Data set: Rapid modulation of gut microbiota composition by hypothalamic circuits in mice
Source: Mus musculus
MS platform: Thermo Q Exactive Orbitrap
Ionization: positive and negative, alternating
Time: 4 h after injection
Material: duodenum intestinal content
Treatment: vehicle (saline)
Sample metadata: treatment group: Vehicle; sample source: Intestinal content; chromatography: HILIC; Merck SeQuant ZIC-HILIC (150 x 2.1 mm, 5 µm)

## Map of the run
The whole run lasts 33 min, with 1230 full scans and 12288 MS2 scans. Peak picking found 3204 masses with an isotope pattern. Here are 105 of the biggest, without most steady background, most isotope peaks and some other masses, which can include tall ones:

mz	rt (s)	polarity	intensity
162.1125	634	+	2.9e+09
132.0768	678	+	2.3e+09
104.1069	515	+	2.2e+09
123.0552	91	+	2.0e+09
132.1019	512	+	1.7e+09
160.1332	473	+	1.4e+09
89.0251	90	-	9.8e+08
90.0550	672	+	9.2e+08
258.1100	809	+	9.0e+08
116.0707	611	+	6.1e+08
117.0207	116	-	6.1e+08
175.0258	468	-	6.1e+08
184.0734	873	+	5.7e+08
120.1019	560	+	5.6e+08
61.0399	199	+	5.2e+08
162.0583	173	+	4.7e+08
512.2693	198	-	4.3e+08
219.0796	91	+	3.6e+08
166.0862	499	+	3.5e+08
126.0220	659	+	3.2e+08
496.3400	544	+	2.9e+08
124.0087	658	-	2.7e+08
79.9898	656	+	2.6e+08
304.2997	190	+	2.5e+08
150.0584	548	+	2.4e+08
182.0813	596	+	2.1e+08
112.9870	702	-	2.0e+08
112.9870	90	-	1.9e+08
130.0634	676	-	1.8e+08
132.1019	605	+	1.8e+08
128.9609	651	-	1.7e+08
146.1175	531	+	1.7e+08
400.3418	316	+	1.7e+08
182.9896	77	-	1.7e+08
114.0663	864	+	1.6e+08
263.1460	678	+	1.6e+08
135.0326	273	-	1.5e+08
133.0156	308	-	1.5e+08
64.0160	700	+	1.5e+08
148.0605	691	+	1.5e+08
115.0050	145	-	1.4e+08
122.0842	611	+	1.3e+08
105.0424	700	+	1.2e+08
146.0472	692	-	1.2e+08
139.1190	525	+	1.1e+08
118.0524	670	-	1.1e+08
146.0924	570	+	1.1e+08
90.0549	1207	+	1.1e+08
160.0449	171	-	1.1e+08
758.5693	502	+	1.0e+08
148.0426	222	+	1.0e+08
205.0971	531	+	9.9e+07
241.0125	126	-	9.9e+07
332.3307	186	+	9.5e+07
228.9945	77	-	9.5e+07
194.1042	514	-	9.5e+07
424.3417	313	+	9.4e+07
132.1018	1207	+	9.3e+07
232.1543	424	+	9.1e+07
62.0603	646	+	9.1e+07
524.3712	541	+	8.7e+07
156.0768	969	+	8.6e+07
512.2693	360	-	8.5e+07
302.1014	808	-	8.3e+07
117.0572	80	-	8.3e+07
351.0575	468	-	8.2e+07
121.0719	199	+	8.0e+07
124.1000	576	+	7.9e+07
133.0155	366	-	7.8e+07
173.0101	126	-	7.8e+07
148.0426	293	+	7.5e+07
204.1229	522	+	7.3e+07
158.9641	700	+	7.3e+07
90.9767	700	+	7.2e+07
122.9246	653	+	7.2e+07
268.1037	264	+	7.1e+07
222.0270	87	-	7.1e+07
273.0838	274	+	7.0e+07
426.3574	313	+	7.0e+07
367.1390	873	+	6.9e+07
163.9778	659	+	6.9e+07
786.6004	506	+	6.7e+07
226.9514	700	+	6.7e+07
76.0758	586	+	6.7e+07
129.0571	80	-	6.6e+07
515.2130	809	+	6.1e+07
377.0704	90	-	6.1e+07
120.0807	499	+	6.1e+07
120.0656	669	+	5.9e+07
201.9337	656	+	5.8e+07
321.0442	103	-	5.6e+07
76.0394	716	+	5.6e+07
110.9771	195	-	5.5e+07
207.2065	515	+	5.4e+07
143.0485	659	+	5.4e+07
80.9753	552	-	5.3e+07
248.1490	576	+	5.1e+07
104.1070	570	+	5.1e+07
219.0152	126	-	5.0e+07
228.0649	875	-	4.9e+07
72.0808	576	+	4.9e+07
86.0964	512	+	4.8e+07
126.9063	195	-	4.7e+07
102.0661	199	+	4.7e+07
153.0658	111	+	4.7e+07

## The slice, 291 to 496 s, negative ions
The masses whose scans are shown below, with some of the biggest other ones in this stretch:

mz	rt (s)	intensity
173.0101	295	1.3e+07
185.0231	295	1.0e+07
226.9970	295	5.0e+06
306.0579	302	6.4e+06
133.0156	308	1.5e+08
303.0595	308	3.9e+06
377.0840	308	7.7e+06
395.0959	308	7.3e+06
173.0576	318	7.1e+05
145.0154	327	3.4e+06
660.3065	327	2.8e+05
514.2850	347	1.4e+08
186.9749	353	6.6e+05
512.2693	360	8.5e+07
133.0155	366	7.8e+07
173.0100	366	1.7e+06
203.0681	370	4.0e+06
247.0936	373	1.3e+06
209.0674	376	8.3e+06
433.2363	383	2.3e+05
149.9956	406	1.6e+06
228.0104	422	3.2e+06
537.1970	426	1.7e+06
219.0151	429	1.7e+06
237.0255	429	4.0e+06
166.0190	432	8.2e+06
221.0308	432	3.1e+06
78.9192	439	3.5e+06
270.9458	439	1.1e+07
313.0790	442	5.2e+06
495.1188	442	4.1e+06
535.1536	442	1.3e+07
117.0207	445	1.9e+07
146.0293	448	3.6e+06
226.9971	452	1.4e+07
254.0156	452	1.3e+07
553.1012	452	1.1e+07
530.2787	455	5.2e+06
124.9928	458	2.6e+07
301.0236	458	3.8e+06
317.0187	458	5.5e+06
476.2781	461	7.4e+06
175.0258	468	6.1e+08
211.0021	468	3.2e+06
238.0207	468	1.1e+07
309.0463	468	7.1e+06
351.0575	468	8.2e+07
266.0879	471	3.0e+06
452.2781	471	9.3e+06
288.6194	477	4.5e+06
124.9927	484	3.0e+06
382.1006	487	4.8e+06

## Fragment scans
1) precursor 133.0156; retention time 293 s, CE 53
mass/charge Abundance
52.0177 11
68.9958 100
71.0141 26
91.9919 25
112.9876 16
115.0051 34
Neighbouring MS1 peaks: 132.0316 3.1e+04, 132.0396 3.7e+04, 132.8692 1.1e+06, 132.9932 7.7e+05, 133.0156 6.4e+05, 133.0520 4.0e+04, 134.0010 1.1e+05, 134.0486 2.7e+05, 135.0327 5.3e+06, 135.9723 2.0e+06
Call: Losses from the precursor: H2O to 115.0051. Low-mass fragments fit 71.0141 C3H3O2-. The spectrum may be mixed.

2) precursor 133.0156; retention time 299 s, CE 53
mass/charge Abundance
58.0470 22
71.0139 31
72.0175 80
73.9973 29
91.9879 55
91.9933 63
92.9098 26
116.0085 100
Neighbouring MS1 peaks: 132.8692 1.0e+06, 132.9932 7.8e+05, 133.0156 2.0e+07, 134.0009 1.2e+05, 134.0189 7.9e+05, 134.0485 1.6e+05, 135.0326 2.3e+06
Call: Ion formula probably C5HN4O-. This scan alone may not settle the call. Much of the strong signal is not assigned to this ion.

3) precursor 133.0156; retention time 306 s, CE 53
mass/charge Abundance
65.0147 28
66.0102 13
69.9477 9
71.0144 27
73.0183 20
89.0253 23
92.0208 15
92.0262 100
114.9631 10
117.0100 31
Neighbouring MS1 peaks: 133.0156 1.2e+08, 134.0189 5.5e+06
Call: Ion formula probably C5HN4O-. Much of the strong signal is not assigned to this ion.

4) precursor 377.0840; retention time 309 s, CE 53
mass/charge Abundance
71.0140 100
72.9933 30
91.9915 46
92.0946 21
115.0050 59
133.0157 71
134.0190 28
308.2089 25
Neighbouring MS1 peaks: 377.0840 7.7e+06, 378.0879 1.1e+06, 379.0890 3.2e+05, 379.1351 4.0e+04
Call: Low-mass fragments fit 72.9933 C2HO3-, 71.0140 C3H3O2-.

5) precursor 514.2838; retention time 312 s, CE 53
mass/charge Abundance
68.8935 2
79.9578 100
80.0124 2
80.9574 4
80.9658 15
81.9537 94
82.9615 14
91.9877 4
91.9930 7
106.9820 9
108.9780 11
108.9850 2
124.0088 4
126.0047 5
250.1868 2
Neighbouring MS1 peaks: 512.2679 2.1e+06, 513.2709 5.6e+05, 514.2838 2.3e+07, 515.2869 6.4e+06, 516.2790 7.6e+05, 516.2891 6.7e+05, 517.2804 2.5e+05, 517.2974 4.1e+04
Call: C26H44NO7S-; most likely C26H45NO7S as [M-H]-. No structure assigned. Confidence 0.85. Class: Steroids and steroid derivatives.
Peak assignments:
- 126.0047 CH4NO6-
- 80.9658 HO3S-
Structure candidates for C26H45NO7S [M-H]-, most likely first:
- taurohyocholic acid, CC(CCC(=O)NCCS(=O)(=O)O)C1CCC2C3C(O)C(O)C4CC(O)CCC4(C)C3CCC12C 7%
- Taurocholic acid, CC(CCC(=O)NCCS(=O)(=O)O)C1CCC2C3C(O)CC4CC(O)CCC4(C)C3CC(O)C12C 6%
- CC(CCC(=O)NCCS(=O)(=O)O)C1CCC2C3(O)CCC4CC(O)CCC4(C)C3CC(O)C12C 4%
- not listed 83%

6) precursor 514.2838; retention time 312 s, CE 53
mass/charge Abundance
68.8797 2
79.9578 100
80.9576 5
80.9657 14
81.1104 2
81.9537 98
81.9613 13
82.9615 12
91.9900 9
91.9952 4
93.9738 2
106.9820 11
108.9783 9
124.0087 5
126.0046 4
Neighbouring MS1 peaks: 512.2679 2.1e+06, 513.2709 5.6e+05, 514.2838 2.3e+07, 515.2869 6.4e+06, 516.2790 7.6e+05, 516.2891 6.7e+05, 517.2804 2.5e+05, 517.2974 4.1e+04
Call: Likely Taurocholic acid, CC(CCC(=O)NCCS(=O)(=O)O)C1CCC2C3C(O)CC4CC(O)CCC4(C)C3CC(O)C12C or a close isomer (C26H45NO7S, [M-H]-).

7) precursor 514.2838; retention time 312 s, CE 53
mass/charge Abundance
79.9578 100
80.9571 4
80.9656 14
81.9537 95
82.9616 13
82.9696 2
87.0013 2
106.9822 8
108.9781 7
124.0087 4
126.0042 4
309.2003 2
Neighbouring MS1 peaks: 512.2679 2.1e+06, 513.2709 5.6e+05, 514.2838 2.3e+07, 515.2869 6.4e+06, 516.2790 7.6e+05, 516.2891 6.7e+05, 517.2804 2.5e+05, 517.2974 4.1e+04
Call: C26H44NO7S-; most likely C26H45NO7S as [M-H]-. No structure assigned. Confidence 0.85. Class: Steroids and steroid derivatives.
Peak assignments:
- 126.0042 CH4NO6-
- 80.9656 HO3S-
Structure candidates for C26H45NO7S [M-H]-, most likely first:
- taurohyocholic acid, CC(CCC(=O)NCCS(=O)(=O)O)C1CCC2C3C(O)C(O)C4CC(O)CCC4(C)C3CCC12C 7%
- Taurocholic acid, CC(CCC(=O)NCCS(=O)(=O)O)C1CCC2C3C(O)CC4CC(O)CCC4(C)C3CC(O)C12C 6%
- CC(CCC(=O)NCCS(=O)(=O)O)C1CCC2C3(O)CCC4CC(O)CCC4(C)C3CC(O)C12C 4%
- not listed 83%

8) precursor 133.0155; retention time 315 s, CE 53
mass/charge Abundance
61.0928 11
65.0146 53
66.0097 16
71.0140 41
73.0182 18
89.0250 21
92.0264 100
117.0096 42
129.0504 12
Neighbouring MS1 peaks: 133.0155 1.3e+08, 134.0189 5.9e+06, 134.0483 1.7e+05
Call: Ion formula probably C5HN4O-. Much of the strong signal is not assigned to this ion.

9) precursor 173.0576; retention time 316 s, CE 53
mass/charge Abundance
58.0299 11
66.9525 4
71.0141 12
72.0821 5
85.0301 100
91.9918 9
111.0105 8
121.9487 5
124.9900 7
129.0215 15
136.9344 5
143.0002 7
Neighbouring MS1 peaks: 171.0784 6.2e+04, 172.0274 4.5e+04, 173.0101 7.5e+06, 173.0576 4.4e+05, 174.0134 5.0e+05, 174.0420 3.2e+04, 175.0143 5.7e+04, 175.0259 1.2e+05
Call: Low-mass fragments fit 85.0301 C4H5O2-, 71.0141 C3H3O2-, 58.0299 C2H4NO-. The spectrum may be mixed.

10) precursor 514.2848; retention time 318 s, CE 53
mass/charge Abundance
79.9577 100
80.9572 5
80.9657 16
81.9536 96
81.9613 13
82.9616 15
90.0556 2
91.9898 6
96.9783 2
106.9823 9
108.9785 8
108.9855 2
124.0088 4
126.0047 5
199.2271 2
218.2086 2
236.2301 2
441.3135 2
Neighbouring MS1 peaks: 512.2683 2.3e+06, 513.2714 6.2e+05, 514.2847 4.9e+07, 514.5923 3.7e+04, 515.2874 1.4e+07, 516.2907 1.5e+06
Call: Likely Taurocholic acid, CC(CCC(=O)NCCS(=O)(=O)O)C1CCC2C3C(O)CC4CC(O)CCC4(C)C3CC(O)C12C or a close isomer (C26H45NO7S, [M-H]-). Much of the strong signal is not assigned to this ion.

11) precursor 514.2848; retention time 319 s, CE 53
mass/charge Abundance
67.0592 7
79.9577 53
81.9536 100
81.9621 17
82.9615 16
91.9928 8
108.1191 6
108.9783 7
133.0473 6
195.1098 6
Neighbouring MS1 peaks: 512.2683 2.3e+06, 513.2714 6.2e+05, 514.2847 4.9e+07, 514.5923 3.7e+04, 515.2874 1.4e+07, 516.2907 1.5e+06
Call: Ion formula probably C26H44NO7S-. Much of the strong signal is not assigned to this ion.

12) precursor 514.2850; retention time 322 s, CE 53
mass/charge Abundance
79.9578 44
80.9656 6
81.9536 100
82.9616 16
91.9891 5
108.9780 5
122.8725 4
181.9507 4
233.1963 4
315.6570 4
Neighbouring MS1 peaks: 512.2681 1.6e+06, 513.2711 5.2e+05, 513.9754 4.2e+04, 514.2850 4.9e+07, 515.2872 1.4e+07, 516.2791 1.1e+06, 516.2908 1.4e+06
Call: Ion formula probably C26H44NO7S-. Much of the strong signal is not assigned to this ion.

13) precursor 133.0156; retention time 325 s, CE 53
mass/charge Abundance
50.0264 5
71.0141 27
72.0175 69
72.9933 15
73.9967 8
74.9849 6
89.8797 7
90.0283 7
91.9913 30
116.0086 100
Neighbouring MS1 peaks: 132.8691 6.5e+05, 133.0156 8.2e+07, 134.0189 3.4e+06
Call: Ion formula probably C5HN4O-. This scan alone may not settle the call. Much of the strong signal is not assigned to this ion.

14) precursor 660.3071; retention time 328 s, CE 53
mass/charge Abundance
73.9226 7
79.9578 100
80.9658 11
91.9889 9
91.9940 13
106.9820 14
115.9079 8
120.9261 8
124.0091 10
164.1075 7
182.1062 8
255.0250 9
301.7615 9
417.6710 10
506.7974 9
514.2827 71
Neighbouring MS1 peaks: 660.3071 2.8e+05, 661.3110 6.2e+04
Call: Ranked ion formulas (unconfirmed): C38H44F2N3O3S- 0.28; C35H45F3N3O4S- 0.18.

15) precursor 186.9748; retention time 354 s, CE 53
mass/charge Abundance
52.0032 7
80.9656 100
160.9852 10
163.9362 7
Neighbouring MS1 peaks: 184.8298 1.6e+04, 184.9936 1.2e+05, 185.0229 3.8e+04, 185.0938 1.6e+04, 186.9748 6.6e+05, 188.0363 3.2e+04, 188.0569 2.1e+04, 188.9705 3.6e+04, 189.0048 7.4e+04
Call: Likely inorganic or metal-containing ion. Confidence 0.65.

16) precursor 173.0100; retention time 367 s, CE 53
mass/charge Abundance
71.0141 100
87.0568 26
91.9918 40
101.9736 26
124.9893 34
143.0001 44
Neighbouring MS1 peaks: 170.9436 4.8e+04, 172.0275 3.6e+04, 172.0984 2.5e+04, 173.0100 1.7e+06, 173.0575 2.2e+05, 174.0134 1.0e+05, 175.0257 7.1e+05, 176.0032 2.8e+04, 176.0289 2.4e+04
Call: C6H5O6-; most likely C6H6O6 as [M-H]-. No structure assigned.

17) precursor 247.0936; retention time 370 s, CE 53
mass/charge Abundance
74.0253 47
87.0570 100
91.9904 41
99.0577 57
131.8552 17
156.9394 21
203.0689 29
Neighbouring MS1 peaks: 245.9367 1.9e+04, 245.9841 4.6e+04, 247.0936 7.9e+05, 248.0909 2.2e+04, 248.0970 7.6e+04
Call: C9H15N2O6-; most likely C9H16N2O6 as [M-H]-. No structure assigned. Confidence 0.97. Class: Carboxylic acids and derivatives.
Peak assignments:
- 87.0570 C3H7N2O-
- 74.0253 C2H4NO2-
Structure candidates for C9H16N2O6 [M-H]-, most likely first:
- CC(=O)NC(C(=O)NC(CO)C(=O)O)C(C)O (in silico) 10%
- CC(O)CC(=O)NCC(=O)NC(CO)C(=O)O (in silico) 3%
- not listed 87%

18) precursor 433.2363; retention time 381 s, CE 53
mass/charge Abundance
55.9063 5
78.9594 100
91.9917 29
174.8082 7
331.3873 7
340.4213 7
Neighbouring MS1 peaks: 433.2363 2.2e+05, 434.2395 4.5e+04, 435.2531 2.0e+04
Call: Ranked ion formulas (unconfirmed): C21H38O7P- 0.43.

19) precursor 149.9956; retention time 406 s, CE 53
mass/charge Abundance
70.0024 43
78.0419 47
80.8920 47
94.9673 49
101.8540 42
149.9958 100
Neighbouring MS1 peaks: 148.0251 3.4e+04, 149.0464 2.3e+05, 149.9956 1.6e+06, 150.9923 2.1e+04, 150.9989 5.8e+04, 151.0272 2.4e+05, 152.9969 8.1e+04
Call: Likely inorganic or metal-containing ion. Confidence 0.65.

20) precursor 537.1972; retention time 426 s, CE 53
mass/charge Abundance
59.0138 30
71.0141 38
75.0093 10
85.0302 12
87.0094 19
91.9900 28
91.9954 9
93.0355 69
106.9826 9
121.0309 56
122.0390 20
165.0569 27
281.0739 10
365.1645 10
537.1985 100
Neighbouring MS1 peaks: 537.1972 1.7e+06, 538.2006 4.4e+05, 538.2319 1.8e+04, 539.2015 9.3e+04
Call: Low-mass fragments fit 75.0093 C2H3O3-, 71.0141 C3H3O2-, 59.0138 C2H3O2-.

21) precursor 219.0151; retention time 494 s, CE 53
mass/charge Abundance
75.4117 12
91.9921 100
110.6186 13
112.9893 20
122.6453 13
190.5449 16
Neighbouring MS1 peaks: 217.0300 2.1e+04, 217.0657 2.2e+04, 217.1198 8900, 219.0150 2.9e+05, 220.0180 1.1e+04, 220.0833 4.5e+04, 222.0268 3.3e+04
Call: Ion formula probably C7H7O8-. This scan alone may not settle the call. Much of the strong signal is not assigned to this ion.

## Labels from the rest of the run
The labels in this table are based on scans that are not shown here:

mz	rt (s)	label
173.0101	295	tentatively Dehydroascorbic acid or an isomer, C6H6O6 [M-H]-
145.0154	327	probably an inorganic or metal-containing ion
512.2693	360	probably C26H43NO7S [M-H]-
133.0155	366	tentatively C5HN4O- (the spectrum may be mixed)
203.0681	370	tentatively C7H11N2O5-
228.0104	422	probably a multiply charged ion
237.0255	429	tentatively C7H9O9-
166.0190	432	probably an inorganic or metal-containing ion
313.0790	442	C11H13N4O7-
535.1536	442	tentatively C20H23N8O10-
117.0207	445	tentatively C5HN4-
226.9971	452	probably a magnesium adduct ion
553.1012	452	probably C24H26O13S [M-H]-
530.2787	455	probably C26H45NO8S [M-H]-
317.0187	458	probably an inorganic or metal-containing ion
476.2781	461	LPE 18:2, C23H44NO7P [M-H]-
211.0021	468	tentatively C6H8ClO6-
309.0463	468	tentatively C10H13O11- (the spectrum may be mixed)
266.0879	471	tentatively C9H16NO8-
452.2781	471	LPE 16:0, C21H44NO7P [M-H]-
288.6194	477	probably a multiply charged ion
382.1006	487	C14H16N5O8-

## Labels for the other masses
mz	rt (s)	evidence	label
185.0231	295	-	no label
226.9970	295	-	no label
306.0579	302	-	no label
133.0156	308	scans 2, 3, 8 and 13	tentatively C5HN4O- (the spectrum may be mixed)
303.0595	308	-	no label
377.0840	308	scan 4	no label
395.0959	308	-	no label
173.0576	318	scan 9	no label
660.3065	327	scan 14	no label
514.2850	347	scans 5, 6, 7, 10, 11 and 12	likely Taurocholic acid or an isomer, C26H45NO7S [M-H]-
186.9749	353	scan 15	probably an inorganic or metal-containing ion
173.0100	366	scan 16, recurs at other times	probably C6H6O6 [M-H]- (perhaps background, or a peak's tail)
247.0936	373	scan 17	probably C9H16N2O6 [M-H]-
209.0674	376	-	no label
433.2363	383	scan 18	no label
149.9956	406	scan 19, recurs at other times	probably an inorganic or metal-containing ion (perhaps background, or a peak's tail)
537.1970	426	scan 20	no label
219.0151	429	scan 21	tentatively C7H7O8- (the spectrum may be mixed)
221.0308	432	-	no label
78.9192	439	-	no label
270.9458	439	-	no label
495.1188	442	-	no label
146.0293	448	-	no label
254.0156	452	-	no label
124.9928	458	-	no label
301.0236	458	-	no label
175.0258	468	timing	probably [M-H]- of the molecule that gives 211.0021 (tentatively C6H8O6)
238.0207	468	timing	probably [M+NO3]- of the molecule that gives 211.0021 (tentatively C6H8O6)
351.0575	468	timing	probably [2M-H]- of the molecule that gives 211.0021 (tentatively C6H8O6)
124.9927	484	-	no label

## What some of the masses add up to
- At 468 s, 4 masses probably come from one molecule, C6H8O6: 211.0021 [M+Cl]-, 175.0258 [M-H]-, 238.0207 [M+NO3]- and 351.0575 [2M-H]-.